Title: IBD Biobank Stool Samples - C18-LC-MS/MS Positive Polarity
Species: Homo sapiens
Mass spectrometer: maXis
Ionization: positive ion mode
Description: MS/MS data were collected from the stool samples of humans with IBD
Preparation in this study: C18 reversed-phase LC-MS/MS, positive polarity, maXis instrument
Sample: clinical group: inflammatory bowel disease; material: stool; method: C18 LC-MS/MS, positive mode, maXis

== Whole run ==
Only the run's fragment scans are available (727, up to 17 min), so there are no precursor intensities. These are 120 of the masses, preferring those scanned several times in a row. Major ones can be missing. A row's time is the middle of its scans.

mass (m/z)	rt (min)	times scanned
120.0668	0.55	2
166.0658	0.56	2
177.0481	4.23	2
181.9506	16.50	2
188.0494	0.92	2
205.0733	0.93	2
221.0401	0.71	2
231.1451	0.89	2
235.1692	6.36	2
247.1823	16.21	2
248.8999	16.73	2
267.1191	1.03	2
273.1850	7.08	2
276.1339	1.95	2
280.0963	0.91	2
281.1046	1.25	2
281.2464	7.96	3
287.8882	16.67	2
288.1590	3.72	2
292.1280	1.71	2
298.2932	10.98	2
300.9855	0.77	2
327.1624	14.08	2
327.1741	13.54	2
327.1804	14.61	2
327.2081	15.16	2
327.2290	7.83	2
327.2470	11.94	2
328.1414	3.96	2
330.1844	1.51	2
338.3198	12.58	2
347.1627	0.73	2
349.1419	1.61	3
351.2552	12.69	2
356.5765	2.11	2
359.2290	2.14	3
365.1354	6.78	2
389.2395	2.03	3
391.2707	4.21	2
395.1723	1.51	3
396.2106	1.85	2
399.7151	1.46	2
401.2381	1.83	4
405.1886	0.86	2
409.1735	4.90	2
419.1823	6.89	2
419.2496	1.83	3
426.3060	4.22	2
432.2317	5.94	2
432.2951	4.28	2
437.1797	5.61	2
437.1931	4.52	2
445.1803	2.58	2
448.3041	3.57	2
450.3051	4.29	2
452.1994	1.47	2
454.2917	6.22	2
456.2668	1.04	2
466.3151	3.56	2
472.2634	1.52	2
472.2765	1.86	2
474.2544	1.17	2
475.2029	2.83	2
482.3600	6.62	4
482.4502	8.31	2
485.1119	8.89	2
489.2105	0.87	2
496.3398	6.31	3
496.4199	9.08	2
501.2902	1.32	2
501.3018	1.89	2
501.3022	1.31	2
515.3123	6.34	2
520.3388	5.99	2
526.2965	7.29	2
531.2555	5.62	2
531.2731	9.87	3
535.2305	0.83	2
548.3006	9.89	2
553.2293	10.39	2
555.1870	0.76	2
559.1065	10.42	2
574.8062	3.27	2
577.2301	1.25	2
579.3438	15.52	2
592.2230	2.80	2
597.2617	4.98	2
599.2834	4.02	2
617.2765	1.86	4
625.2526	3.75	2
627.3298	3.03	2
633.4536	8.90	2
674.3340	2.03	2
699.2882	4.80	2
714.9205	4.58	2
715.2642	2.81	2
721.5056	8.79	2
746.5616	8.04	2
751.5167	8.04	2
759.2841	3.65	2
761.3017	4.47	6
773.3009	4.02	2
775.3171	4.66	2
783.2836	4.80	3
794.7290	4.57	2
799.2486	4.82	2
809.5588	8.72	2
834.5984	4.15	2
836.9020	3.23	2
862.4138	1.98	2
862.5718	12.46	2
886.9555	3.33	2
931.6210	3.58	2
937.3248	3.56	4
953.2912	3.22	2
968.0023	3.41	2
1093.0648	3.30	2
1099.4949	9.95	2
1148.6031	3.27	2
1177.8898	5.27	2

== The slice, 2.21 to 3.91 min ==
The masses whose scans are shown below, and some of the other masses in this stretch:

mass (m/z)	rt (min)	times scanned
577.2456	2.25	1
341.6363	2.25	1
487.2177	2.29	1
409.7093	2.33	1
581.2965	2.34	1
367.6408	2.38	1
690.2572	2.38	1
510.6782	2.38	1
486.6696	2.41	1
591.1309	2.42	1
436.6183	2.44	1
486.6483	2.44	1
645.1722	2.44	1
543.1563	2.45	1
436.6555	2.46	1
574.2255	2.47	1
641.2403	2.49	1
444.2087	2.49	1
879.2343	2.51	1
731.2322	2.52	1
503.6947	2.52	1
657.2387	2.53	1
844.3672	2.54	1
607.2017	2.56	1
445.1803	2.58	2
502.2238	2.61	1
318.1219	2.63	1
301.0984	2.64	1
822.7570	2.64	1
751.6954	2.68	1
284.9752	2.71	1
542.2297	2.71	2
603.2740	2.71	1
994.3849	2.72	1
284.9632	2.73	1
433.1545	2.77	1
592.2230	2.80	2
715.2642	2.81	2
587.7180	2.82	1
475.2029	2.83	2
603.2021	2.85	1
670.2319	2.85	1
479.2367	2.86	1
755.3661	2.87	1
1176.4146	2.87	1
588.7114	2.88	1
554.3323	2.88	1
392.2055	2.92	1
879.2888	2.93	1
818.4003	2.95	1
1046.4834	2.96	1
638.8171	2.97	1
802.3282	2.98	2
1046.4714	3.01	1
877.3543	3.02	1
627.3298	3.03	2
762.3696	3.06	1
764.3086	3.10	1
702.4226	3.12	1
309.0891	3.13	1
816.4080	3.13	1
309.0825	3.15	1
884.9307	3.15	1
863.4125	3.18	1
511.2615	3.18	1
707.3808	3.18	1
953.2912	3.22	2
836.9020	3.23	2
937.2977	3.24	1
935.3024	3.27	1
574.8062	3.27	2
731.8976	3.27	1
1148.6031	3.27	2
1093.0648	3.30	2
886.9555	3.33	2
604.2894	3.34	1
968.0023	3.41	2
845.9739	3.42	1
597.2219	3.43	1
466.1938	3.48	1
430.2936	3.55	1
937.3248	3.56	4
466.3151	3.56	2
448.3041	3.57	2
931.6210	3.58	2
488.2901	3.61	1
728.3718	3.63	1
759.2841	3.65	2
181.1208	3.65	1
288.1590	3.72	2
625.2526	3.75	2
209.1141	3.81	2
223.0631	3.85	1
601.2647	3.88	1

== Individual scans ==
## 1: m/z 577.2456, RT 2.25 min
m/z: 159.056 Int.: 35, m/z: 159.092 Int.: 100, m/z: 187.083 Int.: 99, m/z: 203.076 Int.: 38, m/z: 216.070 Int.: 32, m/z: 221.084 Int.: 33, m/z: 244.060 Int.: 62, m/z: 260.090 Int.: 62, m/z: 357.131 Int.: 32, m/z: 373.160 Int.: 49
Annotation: C33H35F2N2O5+ fits the precursor's mass; [M+H]+ of C33H34F2N2O5. Structure not assigned.
Annotated peaks:
203.076: C9H11F2NO2+•

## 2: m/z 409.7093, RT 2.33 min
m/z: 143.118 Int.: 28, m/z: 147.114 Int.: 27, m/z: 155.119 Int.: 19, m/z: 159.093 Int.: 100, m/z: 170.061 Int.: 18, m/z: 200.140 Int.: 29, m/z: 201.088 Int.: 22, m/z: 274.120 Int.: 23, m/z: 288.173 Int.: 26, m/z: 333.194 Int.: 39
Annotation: Low-mass fragments fit 155.119 C8H15N2O+, 143.118 C7H15N2O+.

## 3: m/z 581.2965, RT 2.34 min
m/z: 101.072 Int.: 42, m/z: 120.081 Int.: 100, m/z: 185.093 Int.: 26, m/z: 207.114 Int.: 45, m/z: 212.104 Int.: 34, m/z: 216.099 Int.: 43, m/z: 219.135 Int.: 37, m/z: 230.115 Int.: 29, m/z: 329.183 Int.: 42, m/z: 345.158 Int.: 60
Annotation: Low-mass fragments fit 120.081 C8H10N+, 101.072 C4H9N2O+. Commonly read as 120.081 (phenylalanine immonium), though other structures fit. Candidate ion formulas, none certain: C34H42N2NaO5+ 0.10.

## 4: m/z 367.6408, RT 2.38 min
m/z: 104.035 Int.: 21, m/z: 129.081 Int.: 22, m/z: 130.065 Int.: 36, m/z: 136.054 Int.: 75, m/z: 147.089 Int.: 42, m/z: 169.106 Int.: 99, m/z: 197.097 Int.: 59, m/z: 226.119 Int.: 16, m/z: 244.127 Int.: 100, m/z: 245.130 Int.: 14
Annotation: Low-mass fragments fit 130.065 C9H8N+. Commonly read as 130.065 (indole methylene), though other structures fit.

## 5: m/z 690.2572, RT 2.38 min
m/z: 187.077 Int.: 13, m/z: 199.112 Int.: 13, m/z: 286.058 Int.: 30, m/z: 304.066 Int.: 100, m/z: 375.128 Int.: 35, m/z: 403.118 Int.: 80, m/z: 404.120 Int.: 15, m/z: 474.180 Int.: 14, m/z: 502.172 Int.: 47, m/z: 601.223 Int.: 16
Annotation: Candidate ion formulas, none certain: C34H44NO12S+ 0.17.

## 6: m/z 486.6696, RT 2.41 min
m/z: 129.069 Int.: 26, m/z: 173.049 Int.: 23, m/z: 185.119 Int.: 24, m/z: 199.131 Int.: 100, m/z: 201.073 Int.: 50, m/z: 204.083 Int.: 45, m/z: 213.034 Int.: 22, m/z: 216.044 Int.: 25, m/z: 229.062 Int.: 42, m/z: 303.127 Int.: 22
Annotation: Low-mass fragments fit 129.069 C10H9+.

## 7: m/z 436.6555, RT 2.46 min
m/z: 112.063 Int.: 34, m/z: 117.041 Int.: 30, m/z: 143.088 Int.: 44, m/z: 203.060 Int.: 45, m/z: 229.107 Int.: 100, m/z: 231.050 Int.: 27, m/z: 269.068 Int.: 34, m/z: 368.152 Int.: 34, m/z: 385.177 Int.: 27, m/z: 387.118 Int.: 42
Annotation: Unknown.

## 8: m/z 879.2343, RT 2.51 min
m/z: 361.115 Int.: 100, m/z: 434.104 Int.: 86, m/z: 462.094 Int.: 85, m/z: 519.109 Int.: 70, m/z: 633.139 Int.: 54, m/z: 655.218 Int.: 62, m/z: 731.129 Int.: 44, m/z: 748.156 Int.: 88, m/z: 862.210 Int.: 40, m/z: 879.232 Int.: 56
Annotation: Precursor loses NH3 to 862.210.

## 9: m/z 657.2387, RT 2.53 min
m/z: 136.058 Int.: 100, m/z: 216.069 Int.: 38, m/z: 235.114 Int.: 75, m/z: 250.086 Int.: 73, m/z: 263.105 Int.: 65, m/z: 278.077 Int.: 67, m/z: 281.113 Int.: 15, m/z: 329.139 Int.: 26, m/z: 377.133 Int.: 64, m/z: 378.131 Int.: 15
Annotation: Candidate ion formulas, none certain: C31H37N4O12+ 0.11.

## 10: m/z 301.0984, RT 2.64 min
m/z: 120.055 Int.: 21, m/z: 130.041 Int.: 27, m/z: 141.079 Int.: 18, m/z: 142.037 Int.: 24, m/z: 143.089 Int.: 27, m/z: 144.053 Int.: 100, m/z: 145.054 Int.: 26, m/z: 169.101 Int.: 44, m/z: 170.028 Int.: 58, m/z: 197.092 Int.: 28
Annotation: Low-mass fragments fit 169.101 C13H13+.

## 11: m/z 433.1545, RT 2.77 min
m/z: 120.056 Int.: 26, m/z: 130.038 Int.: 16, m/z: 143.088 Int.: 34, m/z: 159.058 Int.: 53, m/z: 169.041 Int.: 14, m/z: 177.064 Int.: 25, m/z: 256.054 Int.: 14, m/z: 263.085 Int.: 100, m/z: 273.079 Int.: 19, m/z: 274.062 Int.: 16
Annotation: Candidate ion formulas, none certain: C20H25N4O5S+ 0.09.

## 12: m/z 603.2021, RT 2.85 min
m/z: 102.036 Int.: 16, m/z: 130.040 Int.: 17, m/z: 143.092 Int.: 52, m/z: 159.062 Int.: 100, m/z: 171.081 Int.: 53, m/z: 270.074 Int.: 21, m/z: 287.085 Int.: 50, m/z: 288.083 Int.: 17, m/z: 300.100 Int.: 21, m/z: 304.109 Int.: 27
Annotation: Low-mass fragments fit 143.092 C5H11N4O+.

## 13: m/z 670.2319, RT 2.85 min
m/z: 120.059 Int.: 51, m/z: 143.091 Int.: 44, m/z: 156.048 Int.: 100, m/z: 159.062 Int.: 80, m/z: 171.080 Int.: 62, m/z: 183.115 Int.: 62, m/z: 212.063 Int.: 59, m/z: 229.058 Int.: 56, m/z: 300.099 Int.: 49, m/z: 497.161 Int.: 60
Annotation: Low-mass fragments fit 143.091 C5H11N4O+.

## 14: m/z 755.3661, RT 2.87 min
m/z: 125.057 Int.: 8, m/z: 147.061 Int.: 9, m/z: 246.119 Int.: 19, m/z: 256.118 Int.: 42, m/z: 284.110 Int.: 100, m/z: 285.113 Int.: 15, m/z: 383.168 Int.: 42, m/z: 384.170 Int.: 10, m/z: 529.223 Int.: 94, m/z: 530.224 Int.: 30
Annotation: C40H48FN8O6+ fits the precursor's mass; [M+H]+ of C40H47FN8O6. Structure not assigned.
Annotated peaks:
147.061: C10H8F+

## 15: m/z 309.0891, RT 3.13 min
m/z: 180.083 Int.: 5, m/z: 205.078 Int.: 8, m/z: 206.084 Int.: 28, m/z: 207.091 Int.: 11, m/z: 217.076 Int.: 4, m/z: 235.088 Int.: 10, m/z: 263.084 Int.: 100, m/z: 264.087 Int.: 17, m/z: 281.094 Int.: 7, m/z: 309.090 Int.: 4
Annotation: Formula C14H16N2O4S ([M+H]+), rings plus double bonds: 8. No structure assigned.
Annotated peaks:
309.090: precursor
281.094: C13H17N2O3S+ loss of CO
263.084: C13H15N2O2S+ loss of CH2O2
235.088: C12H15N2OS+ loss of C2H2O3
207.091: C14H11N2+
205.078: C11H13N2S+
180.083: C10H14NS+

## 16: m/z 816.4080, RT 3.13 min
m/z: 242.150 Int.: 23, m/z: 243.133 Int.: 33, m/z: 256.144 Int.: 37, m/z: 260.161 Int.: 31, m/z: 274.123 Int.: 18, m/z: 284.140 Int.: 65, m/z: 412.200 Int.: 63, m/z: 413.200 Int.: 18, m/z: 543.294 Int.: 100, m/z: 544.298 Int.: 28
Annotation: C41H54N9O9+; most likely C41H53N9O9 as [M+H]+. No structure assigned. Estimated probability 0.93. Class: Polypeptides.
Annotated peaks:
256.144: C15H18N3O+
242.150: C11H20N3O3+

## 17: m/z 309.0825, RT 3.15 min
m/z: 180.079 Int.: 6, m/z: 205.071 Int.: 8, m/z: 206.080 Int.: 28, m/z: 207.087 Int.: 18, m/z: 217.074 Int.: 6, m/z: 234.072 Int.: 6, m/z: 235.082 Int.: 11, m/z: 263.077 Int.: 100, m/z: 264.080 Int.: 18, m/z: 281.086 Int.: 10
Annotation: Precursor loses CH2O2 to 263.077, C2H2O3 to 235.082. Candidate ion formulas, none certain: C12H13N4O6+ 0.58. If right, neutral C12H12N4O6, [M+H]+. If C12H13N4O6+: fragment formulas: 281.086 C11H13N4O5+, 263.077 C11H11N4O4+, 235.082 C10H11N4O3+, 207.087 C9H11N4O2+, 206.080 C11H12NO3+.

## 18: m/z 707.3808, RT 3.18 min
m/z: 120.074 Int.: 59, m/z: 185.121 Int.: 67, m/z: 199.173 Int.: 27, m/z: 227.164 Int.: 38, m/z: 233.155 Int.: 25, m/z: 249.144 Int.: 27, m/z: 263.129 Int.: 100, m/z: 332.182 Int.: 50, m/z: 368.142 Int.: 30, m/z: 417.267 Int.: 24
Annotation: Level 4: C40H47FN8O3 | [M+H]+.
Annotated peaks:
249.144: C11H17N6O+
233.155: C12H22FO3+
227.164: C13H23O3+

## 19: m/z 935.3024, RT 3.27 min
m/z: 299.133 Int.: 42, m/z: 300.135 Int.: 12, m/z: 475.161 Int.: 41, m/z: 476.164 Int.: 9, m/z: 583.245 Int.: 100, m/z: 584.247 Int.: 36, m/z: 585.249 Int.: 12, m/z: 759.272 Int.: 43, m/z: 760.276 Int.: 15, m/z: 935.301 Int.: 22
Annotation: Tentative composition C40H55O25+. Estimated probability 0.54.
Annotated peaks:
935.301: precursor
583.245: C21H43O18+
299.133: C11H23O9+

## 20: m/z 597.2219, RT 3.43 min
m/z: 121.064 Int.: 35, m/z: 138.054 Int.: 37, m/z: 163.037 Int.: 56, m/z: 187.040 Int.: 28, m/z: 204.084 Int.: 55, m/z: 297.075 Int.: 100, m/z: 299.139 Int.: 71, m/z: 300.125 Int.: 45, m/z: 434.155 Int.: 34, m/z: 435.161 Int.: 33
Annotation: Tentative composition C34H33N2O8+. Estimated probability 0.59.
Ranked candidates for C34H32N2O8 [M+H]+:
O=C(C=Cc1cc(O)c2c(c1)C(C(=O)NCCc1ccc(O)cc1)C(c1ccc(O)c(O)c1)O2)NCCc1ccc(O)cc1 5%
Cannabisin B, O=C(NCCc1ccc(O)cc1)C1=Cc2cc(O)c(O)cc2C(c2ccc(O)c(O)c2)C1C(=O)NCCc1ccc(O)cc1 5%
O=C(C=C1c2cc(O)c(O)cc2C(c2ccc(O)c(O)c2)C1C(=O)NCCc1ccc(O)cc1)NCCc1ccc(O)cc1 4%
O=C(C=Cc1ccc2c(c1)OC(C(=O)NCCc1ccc(O)cc1)C(c1ccc(O)c(O)c1)O2)NCCc1ccc(O)cc1 (in silico) 3%
other 83%
Annotated peaks:
300.125: C20H16N2O+•
299.139: C17H19N2O3+
297.075: C17H13O5+
187.040: C11H7O3+
138.054: C7H8NO2+
121.064: C8H9O+

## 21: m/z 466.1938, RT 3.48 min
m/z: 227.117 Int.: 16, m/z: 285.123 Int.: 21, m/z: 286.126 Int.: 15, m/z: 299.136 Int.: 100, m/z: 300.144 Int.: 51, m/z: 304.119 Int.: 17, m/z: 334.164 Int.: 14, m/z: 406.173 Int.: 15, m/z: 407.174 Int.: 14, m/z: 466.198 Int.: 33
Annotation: Precursor loses C2H4O2 to 406.173. Candidate ion formulas, none certain: C25H28N3O6+ 0.11.

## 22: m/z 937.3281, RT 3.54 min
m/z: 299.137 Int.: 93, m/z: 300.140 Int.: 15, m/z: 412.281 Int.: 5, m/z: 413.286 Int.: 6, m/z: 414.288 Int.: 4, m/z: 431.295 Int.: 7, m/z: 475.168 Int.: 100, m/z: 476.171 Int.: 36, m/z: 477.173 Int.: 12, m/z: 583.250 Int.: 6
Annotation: Tentatively Bilirubin diglucuronide, C=CC1=C(C)C(=Cc2[nH]c(Cc3[nH]c(C=C4NC(=O)C(C)=C4C=C)c(C)c3CCC(=O)OC3OC(C(=O)O)C(O)C(O)C3O)c(CCC(=O)OC3OC(C(=O)O)C(O)C(O)C3O)c2C)NC1=O or a related isomer (C45H52N4O18, [M+H]+). Estimated probability 0.52. Class: Tetrapyrroles and derivatives.
Ranked candidates for C45H52N4O18 [M+H]+:
Bilirubin diglucuronide, C=CC1=C(C)C(=Cc2[nH]c(Cc3[nH]c(C=C4NC(=O)C(C)=C4C=C)c(C)c3CCC(=O)OC3OC(C(=O)O)C(O)C(O)C3O)c(CCC(=O)OC3OC(C(=O)O)C(O)C(O)C3O)c2C)NC1=O 30%
C=CC1=C(C)C(OC(=O)C2OC(O)C(O)C(O)C2O)=NC1=Cc1[nH]c(Cc2[nH]c(C=C3N=C(OC(=O)C4OC(O)C(O)C(O)C4O)C(C=C)=C3C)c(C)c2CCC(=O)O)c(CCC(=O)O)c1C 4%
other 66%
Annotated peaks:
431.295: C30H39O2+
414.288: C28H36N3+
299.137: C17H19N2O3+

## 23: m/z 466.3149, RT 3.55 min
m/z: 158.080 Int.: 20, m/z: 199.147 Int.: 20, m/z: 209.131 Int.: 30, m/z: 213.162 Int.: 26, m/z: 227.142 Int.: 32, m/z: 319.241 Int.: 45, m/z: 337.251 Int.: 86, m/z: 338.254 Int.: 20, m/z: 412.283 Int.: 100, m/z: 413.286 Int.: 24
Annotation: Neutral formula C26H43NO6 ([M+H]+); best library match glycocholic acid, SMILES CC(CCC(=O)NCC(=O)O)C1CCC2C3C(O)CC4CC(O)CCC4(C)C3CC(O)C12C.
Annotated peaks:
412.283: C26H38NO3+ loss of 3 H2O
337.251: C24H33O+
319.241: C24H31+
227.142: C16H19O+
213.162: C16H21+
209.131: C16H17+
199.147: C15H19+
158.080: C7H12NO3+ (piece *C(C)CCC(=O)NCC(=O)O)

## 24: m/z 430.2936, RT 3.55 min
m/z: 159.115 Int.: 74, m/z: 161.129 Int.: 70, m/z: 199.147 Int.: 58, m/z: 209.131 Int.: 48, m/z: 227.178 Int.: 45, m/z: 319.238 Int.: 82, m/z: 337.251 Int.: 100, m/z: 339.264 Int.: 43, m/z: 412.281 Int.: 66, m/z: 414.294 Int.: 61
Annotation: Appears at about the same time as scan 23, and the two masses fit one molecule, C26H43NO6, as [M+H]+ there and [M+H-2H2O]+ here. So this ion is probably C26H40NO4+.
Ranked candidates for C26H43NO6 [M+H-2H2O]+:
glycohyocholic acid, CC(CCC(=O)NCC(=O)O)C1CCC2C3C(O)C(O)C4CC(O)CCC4(C)C3CCC12C 8%
glycocholic acid, CC(CCC(=O)NCC(=O)O)C1CCC2C3C(O)CC4CC(O)CCC4(C)C3CC(O)C12C 4%
other 88%
Annotated peaks:
412.281: C26H38NO3+ loss of H2O
337.251: C24H33O+ loss of C2H7NO3
227.178: C17H23+
209.131: C16H17+
199.147: C15H19+
159.115: C12H15+

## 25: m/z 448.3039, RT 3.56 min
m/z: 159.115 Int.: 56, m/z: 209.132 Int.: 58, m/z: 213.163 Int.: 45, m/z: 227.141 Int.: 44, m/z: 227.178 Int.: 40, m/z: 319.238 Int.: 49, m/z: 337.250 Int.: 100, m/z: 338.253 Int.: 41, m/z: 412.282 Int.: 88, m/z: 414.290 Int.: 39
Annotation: Ion formula C26H42NO5+; adduct and structure open. Estimated probability 1.00.
Annotated peaks:
412.282: C26H38NO3+ loss of 2 H2O
337.250: C24H33O+
227.178: C17H23+
227.141: C16H19O+
213.163: C16H21+
209.132: C16H17+
159.115: C12H15+

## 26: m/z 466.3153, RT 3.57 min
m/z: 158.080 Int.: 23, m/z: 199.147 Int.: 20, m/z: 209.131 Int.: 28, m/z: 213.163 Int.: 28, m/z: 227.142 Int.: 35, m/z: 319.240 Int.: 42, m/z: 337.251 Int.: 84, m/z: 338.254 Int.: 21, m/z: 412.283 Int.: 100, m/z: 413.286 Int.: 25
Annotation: C26H43NO6, [M+H]+: glycocholic acid or an isomer (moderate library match). CC(CCC(=O)NCC(=O)O)C1CCC2C3C(O)CC4CC(O)CCC4(C)C3CC(O)C12C Could also be glycohyocholic acid (CC(CCC(=O)NCC(=O)O)C1CCC2C3C(O)C(O)C4CC(O)CCC4(C)C3CCC12C).
Annotated peaks:
412.283: C26H38NO3+ loss of 3 H2O
337.251: C24H33O+
319.240: C24H31+
227.142: C16H19O+
213.163: C16H21+
209.131: C16H17+
199.147: C15H19+
158.080: C7H12NO3+

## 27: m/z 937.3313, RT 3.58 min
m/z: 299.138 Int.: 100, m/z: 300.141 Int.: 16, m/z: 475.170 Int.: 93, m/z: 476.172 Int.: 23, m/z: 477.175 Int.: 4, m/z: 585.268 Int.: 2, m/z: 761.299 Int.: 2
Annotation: Tentatively Bilirubin diglucuronide, C=CC1=C(C)C(=Cc2[nH]c(Cc3[nH]c(C=C4NC(=O)C(C)=C4C=C)c(C)c3CCC(=O)OC3OC(C(=O)O)C(O)C(O)C3O)c(CCC(=O)OC3OC(C(=O)O)C(O)C(O)C3O)c2C)NC1=O or a related isomer (C45H52N4O18, [M+H]+). Estimated probability 0.52.
Ranked candidates for C45H52N4O18 [M+H]+:
Bilirubin diglucuronide, C=CC1=C(C)C(=Cc2[nH]c(Cc3[nH]c(C=C4NC(=O)C(C)=C4C=C)c(C)c3CCC(=O)OC3OC(C(=O)O)C(O)C(O)C3O)c(CCC(=O)OC3OC(C(=O)O)C(O)C(O)C3O)c2C)NC1=O 30%
C=CC1=C(C)C(OC(=O)C2OC(O)C(O)C(O)C2O)=NC1=Cc1[nH]c(Cc2[nH]c(C=C3N=C(OC(=O)C4OC(O)C(O)C(O)C4O)C(C=C)=C3C)c(C)c2CCC(=O)O)c(CCC(=O)O)c1C 4%
other 66%
Annotated peaks:
299.138: C17H19N2O3+

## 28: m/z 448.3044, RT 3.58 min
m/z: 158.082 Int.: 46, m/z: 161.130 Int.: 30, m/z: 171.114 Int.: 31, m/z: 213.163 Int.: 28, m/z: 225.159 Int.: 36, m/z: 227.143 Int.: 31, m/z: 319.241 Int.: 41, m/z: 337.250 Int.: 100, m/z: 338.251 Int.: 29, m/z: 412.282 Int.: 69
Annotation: Tentatively glycocholic acid, CC(CCC(=O)NCC(=O)O)C1CCC2C3C(O)CC4CC(O)CCC4(C)C3CC(O)C12C or a related isomer (C26H43NO6, [M+H-H2O]+). Estimated probability 0.61. Class: Steroids and steroid derivatives.
Annotated peaks:
412.282: C26H38NO3+ loss of 2 H2O
337.250: C24H33O+
319.241: C24H31+
227.143: C16H19O+
213.163: C16H21+

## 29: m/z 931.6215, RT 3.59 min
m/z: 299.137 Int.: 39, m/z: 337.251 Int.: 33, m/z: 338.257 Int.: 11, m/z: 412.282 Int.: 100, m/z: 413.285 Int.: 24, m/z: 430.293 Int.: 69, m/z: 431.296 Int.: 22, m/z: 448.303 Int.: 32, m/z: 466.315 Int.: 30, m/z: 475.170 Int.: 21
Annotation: Elutes with scan 23, and the two masses fit one molecule, C26H43NO6, as [M+H]+ there and [2M+H]+ here. So this ion is probably C52H87N2O12+.
Annotated peaks:
466.315: C26H44NO6+
448.303: C26H42NO5+
430.293: C26H40NO4+
412.282: C26H38NO3+
337.251: C24H33O+
299.137: C17H19N2O3+

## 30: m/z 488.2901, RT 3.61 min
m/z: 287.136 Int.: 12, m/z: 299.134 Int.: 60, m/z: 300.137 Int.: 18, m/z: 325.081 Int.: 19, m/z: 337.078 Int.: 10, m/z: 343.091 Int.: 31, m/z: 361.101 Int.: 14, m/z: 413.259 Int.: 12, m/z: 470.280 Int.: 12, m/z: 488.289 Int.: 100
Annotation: Precursor loses H2O to 470.280, C2H5NO2 to 413.259.

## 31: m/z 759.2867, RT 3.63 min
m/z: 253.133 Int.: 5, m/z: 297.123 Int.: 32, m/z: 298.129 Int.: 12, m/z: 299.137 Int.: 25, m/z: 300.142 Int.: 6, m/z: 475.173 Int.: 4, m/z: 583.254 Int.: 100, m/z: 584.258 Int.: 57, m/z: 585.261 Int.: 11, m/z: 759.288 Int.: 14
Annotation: C39H43N4O12+; most likely C39H42N4O12 as [M+H]+. No structure assigned. Estimated probability 0.93.
Annotated peaks:
759.288: precursor
583.254: C33H35N4O6+
299.137: C17H19N2O3+
297.123: C17H17N2O3+
253.133: C16H17N2O+

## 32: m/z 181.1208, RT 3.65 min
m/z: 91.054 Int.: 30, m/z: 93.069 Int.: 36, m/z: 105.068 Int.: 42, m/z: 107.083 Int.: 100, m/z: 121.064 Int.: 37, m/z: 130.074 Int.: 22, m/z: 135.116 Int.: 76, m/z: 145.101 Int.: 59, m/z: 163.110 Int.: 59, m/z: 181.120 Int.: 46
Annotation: Precursor loses H2O to 163.110, 2 H2O to 145.101, CH2O2 to 135.116. Low-mass fragments fit 93.069 C7H9+, 91.054 C7H7+. Commonly read as 91.054 (benzyl or tropylium), though other structures fit.

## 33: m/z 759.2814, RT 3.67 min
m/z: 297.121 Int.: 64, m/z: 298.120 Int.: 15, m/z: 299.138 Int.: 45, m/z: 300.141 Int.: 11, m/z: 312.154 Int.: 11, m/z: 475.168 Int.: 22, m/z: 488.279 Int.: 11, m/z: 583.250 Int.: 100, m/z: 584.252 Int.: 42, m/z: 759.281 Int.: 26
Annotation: C39H43N4O12+; most likely C39H42N4O12 as [M+H]+. No structure assigned. Estimated probability 0.86. Class: Tetrapyrroles and derivatives. A better scan would help confirm this.
Annotated peaks:
759.281: precursor
488.279: C31H38NO4+
312.154: C14H22N3O5+
299.138: C17H19N2O3+
298.120: C21H16NO+
297.121: C17H17N2O3+

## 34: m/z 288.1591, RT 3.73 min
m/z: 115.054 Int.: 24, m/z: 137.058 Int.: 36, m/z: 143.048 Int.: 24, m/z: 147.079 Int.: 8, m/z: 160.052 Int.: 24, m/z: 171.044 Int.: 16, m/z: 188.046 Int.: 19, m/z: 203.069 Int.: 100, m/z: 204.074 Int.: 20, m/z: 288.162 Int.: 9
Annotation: Ion formula C17H22NO3+; adduct and structure open. Estimated probability 1.00. Class: Phenols.
Annotated peaks:
288.162: precursor
203.069: C12H11O3+ loss of C5H11N
188.046: C11H8O3+•
171.044: C11H7O2+
160.052: C10H8O2+•
147.079: C10H11O+
143.048: C10H7O+
115.054: C9H7+

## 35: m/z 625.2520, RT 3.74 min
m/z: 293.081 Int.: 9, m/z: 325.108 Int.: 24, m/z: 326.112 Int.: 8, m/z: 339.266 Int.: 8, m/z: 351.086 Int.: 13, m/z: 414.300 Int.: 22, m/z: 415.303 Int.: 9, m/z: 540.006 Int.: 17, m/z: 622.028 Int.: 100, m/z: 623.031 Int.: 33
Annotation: Ion formula C36H37N2O8+; adduct and structure open. Much of the strong signal is not assigned to this ion.

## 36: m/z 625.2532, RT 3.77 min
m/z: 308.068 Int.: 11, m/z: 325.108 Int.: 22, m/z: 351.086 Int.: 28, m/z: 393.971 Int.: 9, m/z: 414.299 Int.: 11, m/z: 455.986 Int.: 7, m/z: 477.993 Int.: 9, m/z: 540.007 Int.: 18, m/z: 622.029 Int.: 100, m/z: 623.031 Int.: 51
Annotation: Tentative composition C36H37N2O8+. Much of the strong signal is not assigned to this ion.

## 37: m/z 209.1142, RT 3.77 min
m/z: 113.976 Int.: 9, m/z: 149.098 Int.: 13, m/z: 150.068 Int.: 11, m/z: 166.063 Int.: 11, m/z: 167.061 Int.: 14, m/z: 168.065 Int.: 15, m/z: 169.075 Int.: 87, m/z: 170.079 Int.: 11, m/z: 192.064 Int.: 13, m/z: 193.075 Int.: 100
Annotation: Unknown.

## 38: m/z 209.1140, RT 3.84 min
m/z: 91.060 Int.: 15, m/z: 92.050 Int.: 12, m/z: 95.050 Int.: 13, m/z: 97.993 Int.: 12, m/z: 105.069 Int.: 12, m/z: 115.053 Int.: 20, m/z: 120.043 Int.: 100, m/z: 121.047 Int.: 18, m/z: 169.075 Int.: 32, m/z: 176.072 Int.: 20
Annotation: No annotation.

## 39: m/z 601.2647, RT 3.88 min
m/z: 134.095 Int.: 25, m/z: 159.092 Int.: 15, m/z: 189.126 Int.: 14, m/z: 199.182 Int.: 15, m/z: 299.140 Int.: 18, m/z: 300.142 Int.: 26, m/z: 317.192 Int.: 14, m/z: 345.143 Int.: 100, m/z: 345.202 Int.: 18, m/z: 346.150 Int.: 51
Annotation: Tentative composition C33H37N4O7+. A better scan would help confirm this. Estimated probability 0.66.
Annotated peaks:
346.150: C18H22N2O5+•
345.143: C18H21N2O5+
189.126: C13H17O+
159.092: C10H11N2+
134.095: C9H12N+

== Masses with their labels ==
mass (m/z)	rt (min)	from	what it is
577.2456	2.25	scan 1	probably C33H34F2N2O5 [M+H]+
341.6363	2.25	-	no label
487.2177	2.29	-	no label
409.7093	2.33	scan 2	no label
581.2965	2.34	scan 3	no label
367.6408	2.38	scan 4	no label
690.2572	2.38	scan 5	no label
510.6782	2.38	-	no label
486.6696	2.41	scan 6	no label
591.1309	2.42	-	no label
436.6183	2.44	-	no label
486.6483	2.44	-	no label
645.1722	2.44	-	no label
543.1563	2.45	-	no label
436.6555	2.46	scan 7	no label
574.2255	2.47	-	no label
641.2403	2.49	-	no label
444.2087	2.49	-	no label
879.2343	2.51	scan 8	no label
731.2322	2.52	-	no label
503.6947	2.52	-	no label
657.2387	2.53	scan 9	no label
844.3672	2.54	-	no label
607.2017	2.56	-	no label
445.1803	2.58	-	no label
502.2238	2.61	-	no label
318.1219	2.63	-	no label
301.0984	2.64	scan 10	no label
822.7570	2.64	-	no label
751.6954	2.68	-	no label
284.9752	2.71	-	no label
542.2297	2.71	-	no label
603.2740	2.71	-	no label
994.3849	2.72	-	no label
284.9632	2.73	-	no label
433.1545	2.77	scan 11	no label
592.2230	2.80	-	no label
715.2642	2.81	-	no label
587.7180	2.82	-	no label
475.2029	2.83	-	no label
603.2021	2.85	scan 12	no label
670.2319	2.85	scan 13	no label
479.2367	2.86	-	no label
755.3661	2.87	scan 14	probably C40H47FN8O6 [M+H]+
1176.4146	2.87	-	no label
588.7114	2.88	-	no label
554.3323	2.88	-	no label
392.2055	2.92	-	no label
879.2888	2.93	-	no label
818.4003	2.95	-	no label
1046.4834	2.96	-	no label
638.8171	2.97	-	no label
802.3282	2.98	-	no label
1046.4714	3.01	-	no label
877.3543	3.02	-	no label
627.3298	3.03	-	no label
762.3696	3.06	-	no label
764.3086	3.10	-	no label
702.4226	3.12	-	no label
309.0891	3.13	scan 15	probably C14H16N2O4S [M+H]+
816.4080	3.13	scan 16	probably C41H53N9O9 [M+H]+
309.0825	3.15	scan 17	no label
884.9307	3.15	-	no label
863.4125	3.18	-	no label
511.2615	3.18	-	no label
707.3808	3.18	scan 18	probably C40H47FN8O3 [M+H]+
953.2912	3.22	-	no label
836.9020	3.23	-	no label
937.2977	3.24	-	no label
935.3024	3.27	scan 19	tentatively C40H55O25+
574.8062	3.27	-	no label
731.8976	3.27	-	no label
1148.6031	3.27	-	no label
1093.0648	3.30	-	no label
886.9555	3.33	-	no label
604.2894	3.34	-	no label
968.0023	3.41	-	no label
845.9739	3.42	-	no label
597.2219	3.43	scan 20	tentatively C34H33N2O8+
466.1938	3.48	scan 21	no label
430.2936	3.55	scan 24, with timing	probably [M+H-2H2O]+ of the molecule that gives 466.3151 (putatively glycocholic acid)
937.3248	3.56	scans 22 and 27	tentatively Bilirubin diglucuronide or an isomer, C45H52N4O18 [M+H]+
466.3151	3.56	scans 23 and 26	putatively glycocholic acid, C26H43NO6 [M+H]+
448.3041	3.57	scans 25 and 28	tentatively glycocholic acid or an isomer, C26H43NO6 [M+H-H2O]+
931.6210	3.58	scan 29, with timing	probably [2M+H]+ of the molecule that gives 466.3151 (putatively glycocholic acid)
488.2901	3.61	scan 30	no label
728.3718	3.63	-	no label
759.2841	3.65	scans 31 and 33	probably C39H42N4O12 [M+H]+
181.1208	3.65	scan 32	no label
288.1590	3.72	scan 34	C17H22NO3+
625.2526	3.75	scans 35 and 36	probably C36H37N2O8+ (the spectrum may be mixed)
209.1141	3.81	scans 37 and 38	no label
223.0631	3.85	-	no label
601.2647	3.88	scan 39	tentatively C33H37N4O7+

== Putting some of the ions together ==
- At 3.56 min, 3 masses probably come from one molecule, putatively glycocholic acid (C26H43NO6): 466.3151 [M+H]+, 430.2936 [M+H-2H2O]+ and 931.6210 [2M+H]+.